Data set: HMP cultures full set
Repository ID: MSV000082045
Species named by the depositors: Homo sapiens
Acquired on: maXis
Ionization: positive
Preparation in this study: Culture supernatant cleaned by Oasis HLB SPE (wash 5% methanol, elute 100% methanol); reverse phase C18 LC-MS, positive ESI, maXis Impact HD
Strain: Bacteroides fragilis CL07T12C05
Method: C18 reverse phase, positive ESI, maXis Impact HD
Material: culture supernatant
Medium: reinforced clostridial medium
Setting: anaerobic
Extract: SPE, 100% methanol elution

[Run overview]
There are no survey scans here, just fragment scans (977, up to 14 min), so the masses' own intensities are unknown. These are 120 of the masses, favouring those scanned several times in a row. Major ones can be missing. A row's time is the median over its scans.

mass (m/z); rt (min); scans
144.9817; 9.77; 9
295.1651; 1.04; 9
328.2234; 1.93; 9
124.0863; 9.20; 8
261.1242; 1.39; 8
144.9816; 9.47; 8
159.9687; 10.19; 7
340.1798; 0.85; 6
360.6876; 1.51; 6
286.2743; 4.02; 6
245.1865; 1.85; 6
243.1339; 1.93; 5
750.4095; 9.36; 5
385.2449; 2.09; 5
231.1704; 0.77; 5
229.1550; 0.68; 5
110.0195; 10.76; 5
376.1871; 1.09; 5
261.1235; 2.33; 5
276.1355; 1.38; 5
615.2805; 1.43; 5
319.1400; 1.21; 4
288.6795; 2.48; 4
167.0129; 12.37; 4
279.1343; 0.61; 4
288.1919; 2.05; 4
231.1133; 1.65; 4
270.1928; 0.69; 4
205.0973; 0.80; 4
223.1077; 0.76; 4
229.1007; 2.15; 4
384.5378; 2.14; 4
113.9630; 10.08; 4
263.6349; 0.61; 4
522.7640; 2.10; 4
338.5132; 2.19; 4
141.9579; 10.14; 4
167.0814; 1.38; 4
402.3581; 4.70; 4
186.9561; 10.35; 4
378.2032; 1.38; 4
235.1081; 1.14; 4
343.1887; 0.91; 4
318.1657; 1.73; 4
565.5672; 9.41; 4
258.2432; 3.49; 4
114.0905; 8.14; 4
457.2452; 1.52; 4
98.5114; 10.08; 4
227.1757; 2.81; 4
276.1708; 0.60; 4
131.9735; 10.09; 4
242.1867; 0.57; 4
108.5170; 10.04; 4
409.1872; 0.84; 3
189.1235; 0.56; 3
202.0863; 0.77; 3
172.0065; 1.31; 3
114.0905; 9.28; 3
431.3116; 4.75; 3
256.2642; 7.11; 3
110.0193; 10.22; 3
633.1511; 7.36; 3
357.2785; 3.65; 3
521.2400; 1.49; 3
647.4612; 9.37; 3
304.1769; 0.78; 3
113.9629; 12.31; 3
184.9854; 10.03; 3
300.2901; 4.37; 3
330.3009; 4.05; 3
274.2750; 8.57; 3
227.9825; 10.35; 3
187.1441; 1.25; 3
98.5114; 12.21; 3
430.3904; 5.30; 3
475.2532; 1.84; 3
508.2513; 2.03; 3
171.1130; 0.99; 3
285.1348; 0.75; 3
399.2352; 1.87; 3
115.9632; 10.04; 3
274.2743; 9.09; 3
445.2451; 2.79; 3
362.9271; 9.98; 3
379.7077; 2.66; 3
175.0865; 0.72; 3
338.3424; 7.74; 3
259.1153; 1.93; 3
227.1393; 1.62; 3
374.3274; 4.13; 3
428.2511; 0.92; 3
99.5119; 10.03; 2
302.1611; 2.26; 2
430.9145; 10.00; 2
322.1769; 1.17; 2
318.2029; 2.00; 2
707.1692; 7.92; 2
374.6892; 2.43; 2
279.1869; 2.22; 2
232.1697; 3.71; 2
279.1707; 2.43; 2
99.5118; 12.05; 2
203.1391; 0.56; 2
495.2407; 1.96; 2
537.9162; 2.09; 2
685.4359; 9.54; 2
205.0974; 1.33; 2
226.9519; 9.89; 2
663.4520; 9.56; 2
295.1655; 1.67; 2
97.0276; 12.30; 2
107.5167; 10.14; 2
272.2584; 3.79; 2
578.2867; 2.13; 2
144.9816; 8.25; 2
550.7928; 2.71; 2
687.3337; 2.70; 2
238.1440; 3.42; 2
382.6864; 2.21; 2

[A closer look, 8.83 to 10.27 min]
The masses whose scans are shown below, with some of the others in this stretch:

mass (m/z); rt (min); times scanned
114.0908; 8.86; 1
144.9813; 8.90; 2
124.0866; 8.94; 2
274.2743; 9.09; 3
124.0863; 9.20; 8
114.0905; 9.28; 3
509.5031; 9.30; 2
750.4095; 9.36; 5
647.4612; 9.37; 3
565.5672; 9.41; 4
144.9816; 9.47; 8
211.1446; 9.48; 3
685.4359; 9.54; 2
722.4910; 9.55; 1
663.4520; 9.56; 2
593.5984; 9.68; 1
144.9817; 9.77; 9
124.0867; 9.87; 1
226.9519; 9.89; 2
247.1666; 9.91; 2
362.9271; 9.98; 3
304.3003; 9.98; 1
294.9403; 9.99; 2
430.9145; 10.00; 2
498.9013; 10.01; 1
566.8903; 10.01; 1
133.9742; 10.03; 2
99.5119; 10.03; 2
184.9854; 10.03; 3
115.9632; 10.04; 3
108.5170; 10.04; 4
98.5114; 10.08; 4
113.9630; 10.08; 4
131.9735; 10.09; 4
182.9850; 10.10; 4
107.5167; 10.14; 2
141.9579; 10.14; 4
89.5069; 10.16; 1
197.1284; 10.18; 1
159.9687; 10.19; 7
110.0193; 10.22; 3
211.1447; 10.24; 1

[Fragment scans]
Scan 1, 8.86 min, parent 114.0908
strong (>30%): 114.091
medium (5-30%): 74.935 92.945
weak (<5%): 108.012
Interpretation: Ion formula probably C6H12NO+.

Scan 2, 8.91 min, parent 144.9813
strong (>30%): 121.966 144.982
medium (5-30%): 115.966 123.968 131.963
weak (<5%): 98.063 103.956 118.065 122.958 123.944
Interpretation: Ion formula probably C2H7ClO3P+. This scan alone may not settle the call. Much of the strong signal is not assigned to this ion.

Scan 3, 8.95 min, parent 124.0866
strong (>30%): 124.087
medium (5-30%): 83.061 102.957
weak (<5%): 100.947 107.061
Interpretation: Ion formula C6H10N3+; adduct and structure open.

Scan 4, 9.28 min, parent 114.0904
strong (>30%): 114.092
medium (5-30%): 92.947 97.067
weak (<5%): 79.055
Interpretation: Ion formula probably C6H12NO+.

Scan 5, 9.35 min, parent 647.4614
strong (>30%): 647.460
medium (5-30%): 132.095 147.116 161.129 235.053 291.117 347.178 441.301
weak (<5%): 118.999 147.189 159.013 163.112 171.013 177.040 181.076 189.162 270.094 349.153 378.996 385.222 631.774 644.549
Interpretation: Likely formula C42H63O3P ([M+H]+, ion C42H64O3P+). Estimated probability 0.90. Class: Benzene and substituted derivatives. This scan alone may not settle the call.

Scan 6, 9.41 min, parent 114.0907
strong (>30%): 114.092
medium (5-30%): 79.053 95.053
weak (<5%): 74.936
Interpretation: Ion formula C6H12NO+; adduct and structure open. Estimated probability 0.93.

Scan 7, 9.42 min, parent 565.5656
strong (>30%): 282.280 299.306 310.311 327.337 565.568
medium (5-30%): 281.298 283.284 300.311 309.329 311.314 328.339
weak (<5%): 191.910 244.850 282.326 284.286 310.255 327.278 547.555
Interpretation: Fragment formulas: 327.337 C20H43N2O+, 310.311 C20H40NO+, 282.280 C18H36NO+. [M+H]+ of C36H72N2O2; probably N-[2-(hexadecanoylamino)ethyl]octadecanamide, CCCCCCCCCCCCCCCCCC(=O)NCCNC(=O)CCCCCCCCCCCCCCC or a near isomer. Estimated probability 0.72.

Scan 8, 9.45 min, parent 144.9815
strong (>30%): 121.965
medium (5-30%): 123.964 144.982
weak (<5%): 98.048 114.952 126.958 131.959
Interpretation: Reads as inorganic or metal-containing ion. Estimated probability 0.80.

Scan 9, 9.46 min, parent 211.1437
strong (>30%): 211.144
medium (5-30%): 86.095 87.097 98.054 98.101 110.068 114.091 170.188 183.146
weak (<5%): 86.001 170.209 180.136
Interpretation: Peaks explained: 114.091 C6H12NO+, 86.095 C5H12N+. Likely formula C11H18N2O2 ([M+H]+, ion C11H19N2O2+).

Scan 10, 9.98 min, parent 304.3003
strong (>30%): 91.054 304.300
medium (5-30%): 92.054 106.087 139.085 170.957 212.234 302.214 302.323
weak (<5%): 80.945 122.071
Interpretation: Ion formula C21H38N+; adduct and structure open.

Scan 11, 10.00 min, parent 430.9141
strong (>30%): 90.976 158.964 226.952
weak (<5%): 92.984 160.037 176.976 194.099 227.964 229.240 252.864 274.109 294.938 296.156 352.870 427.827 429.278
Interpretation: Reads as salt cluster ion. Estimated probability 0.80.

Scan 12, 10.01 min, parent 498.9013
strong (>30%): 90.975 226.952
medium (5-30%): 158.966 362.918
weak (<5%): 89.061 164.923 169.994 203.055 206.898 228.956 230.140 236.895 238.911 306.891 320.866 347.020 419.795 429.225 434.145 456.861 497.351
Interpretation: Reads as salt cluster ion. Estimated probability 0.80.

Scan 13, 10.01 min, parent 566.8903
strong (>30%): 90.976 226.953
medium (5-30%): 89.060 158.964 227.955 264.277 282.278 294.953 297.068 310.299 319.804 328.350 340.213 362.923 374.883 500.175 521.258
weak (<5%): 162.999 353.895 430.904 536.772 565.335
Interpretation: Reads as salt cluster ion. Estimated probability 0.80.

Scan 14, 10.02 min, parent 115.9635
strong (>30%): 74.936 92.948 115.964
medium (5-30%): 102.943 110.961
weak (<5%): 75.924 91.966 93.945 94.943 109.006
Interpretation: Reads as inorganic or metal-containing ion. Estimated probability 0.80.

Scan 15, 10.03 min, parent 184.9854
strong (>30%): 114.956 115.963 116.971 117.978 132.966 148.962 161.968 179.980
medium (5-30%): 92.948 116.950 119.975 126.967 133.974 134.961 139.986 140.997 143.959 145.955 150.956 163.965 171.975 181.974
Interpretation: Reads as inorganic or metal-containing ion. Estimated probability 0.80.

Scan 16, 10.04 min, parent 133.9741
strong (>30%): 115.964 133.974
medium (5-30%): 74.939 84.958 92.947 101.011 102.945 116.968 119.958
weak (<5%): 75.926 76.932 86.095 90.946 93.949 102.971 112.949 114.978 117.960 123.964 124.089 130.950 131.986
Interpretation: Reads as inorganic or metal-containing ion. Estimated probability 0.80.

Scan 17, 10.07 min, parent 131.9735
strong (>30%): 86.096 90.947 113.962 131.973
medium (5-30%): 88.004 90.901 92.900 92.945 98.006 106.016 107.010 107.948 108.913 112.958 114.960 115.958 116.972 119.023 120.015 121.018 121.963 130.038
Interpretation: Reads as inorganic or metal-containing ion. This scan alone may not settle the call. Estimated probability 0.78.

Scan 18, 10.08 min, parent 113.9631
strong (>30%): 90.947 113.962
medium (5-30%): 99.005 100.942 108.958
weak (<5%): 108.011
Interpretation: Reads as inorganic or metal-containing ion. Estimated probability 0.80.

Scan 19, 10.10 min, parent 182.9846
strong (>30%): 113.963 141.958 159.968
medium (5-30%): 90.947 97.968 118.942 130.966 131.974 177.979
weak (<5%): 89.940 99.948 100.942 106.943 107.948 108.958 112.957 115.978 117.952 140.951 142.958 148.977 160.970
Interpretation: Reads as inorganic or metal-containing ion. Estimated probability 0.80.

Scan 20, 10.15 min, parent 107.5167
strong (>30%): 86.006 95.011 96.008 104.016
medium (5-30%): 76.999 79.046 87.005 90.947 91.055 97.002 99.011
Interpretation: Unassigned.

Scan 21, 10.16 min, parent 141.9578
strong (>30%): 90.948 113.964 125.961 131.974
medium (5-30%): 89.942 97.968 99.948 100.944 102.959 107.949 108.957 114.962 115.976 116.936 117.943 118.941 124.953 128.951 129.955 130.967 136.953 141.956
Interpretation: Reads as inorganic or metal-containing ion. Estimated probability 0.80.

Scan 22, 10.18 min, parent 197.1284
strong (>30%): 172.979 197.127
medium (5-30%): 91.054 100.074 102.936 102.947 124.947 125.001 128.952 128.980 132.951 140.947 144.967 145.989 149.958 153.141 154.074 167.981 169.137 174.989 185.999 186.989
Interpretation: Assigned ions: 100.074 C5H10NO+, 91.054 C7H7+. Ion formula probably C10H17N2O2+.

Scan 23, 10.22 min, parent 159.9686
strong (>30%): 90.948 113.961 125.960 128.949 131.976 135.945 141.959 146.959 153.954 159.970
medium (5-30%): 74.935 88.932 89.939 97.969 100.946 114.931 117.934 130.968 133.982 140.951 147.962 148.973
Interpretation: Reads as inorganic or metal-containing ion. Estimated probability 0.80.

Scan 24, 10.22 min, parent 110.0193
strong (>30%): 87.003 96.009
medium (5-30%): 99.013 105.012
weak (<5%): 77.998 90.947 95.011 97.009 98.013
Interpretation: Reads as inorganic or metal-containing ion. Estimated probability 0.81.

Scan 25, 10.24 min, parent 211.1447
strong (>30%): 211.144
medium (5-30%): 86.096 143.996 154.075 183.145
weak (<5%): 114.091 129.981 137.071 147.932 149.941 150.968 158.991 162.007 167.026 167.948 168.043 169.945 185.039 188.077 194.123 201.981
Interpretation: Peaks explained: 137.071 C7H9N2O+, 114.091 C6H12NO+, 86.096 C5H12N+. Likely formula C11H18N2O2 ([M+H]+, ion C11H19N2O2+).

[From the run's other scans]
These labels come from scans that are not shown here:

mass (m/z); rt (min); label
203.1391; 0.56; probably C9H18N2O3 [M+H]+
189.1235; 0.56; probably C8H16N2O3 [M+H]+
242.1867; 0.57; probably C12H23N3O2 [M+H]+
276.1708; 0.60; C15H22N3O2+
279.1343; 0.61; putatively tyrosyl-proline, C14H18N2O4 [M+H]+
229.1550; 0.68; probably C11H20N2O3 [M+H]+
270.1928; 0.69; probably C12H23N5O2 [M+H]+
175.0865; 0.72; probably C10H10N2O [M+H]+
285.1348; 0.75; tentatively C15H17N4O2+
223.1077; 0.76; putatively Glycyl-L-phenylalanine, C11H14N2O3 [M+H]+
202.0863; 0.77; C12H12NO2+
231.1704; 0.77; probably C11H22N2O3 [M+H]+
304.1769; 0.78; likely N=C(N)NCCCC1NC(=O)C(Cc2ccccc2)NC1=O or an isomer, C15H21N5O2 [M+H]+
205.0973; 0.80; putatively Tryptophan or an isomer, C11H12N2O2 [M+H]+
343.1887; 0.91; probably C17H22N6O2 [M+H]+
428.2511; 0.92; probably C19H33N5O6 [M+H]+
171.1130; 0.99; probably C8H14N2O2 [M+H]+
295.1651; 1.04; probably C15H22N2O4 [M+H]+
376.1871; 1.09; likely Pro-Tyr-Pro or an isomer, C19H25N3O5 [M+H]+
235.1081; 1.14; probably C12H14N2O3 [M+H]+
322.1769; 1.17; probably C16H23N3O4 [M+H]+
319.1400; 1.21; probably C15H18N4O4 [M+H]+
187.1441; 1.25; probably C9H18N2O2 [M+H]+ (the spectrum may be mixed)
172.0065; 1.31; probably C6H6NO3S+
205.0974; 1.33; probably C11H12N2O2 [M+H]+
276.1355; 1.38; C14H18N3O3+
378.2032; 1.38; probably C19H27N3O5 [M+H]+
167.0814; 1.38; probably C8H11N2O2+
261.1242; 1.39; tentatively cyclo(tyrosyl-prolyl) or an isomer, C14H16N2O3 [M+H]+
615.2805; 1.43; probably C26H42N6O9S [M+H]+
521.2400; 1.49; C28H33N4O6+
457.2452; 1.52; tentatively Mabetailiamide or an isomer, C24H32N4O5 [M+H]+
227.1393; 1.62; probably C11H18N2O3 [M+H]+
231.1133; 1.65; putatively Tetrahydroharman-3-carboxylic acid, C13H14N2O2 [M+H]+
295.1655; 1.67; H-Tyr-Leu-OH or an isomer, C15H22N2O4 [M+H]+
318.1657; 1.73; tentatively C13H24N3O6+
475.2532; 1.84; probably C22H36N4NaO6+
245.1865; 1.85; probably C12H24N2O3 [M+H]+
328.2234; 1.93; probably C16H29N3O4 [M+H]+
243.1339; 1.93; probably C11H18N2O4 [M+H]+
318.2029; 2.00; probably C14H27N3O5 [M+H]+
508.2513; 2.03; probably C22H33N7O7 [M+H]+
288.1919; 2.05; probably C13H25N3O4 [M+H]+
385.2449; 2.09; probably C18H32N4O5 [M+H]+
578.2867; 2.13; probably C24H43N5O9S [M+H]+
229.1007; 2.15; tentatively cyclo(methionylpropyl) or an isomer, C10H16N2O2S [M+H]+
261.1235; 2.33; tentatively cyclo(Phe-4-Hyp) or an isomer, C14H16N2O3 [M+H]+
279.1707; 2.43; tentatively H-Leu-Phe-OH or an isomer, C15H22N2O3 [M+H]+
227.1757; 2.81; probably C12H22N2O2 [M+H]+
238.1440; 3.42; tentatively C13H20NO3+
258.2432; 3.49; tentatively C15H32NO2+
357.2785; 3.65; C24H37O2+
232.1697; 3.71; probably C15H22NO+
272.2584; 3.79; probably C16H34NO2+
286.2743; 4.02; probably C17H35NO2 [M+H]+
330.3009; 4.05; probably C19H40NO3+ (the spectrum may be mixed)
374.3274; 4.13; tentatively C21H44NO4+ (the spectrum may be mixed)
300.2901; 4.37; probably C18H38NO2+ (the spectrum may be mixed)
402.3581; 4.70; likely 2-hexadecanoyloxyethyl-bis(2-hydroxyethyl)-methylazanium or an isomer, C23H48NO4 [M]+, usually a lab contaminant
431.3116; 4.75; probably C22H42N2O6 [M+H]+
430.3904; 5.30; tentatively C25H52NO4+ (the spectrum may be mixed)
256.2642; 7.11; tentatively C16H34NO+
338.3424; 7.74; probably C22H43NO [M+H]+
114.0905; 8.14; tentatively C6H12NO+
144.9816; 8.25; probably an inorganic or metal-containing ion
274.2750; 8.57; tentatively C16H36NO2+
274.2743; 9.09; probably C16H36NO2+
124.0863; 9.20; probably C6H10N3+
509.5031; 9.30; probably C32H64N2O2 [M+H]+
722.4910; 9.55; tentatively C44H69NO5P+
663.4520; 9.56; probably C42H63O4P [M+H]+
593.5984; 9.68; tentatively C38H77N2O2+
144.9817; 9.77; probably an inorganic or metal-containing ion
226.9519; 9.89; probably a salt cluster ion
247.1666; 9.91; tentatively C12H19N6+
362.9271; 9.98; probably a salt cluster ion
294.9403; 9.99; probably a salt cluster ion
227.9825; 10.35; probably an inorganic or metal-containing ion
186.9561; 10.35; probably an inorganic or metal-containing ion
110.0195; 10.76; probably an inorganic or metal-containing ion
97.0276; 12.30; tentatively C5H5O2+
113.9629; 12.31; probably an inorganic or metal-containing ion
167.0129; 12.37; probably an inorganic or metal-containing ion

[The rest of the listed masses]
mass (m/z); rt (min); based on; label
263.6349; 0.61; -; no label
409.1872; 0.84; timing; probably [2M+H]+ of the molecule that gives 205.0973 (putatively Tryptophan or an isomer)
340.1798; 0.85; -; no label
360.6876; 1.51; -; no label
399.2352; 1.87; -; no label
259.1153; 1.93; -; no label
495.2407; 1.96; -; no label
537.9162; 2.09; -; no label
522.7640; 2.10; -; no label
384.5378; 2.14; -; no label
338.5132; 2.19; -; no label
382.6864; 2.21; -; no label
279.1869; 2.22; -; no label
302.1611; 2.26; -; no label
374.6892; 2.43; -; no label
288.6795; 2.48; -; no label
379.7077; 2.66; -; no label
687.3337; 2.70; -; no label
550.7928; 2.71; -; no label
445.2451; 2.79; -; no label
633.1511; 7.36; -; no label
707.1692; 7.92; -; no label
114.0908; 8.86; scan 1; tentatively C6H12NO+
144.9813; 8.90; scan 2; tentatively C2H7ClO3P+ (the spectrum may be mixed)
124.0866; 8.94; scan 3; probably C6H10N3+
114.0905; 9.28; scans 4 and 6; tentatively C6H12NO+
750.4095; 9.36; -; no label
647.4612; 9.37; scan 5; probably C42H63O3P [M+H]+
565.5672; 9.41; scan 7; likely N-[2-(hexadecanoylamino)ethyl]octadecanamide or an isomer, C36H72N2O2 [M+H]+, usually a lab contaminant
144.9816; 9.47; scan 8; probably an inorganic or metal-containing ion
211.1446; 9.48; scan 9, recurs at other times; probably C11H18N2O2 [M+H]+ (perhaps background, or a peak's tail)
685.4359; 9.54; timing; probably [M+Na]+ of the molecule that gives 663.4520 (C42H63O4P)
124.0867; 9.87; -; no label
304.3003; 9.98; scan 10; probably C21H38N+
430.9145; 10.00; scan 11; probably a salt cluster ion
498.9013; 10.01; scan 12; probably a salt cluster ion
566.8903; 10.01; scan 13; probably a salt cluster ion
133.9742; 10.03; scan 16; probably an inorganic or metal-containing ion
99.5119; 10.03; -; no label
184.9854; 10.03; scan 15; probably an inorganic or metal-containing ion
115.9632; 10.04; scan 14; probably an inorganic or metal-containing ion
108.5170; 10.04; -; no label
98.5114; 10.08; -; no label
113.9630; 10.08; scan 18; probably an inorganic or metal-containing ion
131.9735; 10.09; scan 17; probably an inorganic or metal-containing ion
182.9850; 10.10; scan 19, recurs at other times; probably an inorganic or metal-containing ion (perhaps background, or a peak's tail)
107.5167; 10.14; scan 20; no label
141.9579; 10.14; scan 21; probably an inorganic or metal-containing ion
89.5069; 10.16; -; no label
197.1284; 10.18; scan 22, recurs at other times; tentatively C10H17N2O2+ (perhaps background, or a peak's tail)
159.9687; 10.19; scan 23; probably an inorganic or metal-containing ion
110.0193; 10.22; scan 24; probably an inorganic or metal-containing ion
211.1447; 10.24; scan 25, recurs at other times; probably C11H18N2O2 [M+H]+ (perhaps background, or a peak's tail)
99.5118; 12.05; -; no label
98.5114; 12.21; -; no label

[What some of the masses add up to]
- At 0.80 min, 2 masses probably come from one molecule, putatively Tryptophan or an isomer (C11H12N2O2): 205.0973 [M+H]+ and 409.1872 [2M+H]+.
- At 9.56 min, 2 masses probably come from one molecule, C42H63O4P: 663.4520 [M+H]+ and 685.4359 [M+Na]+.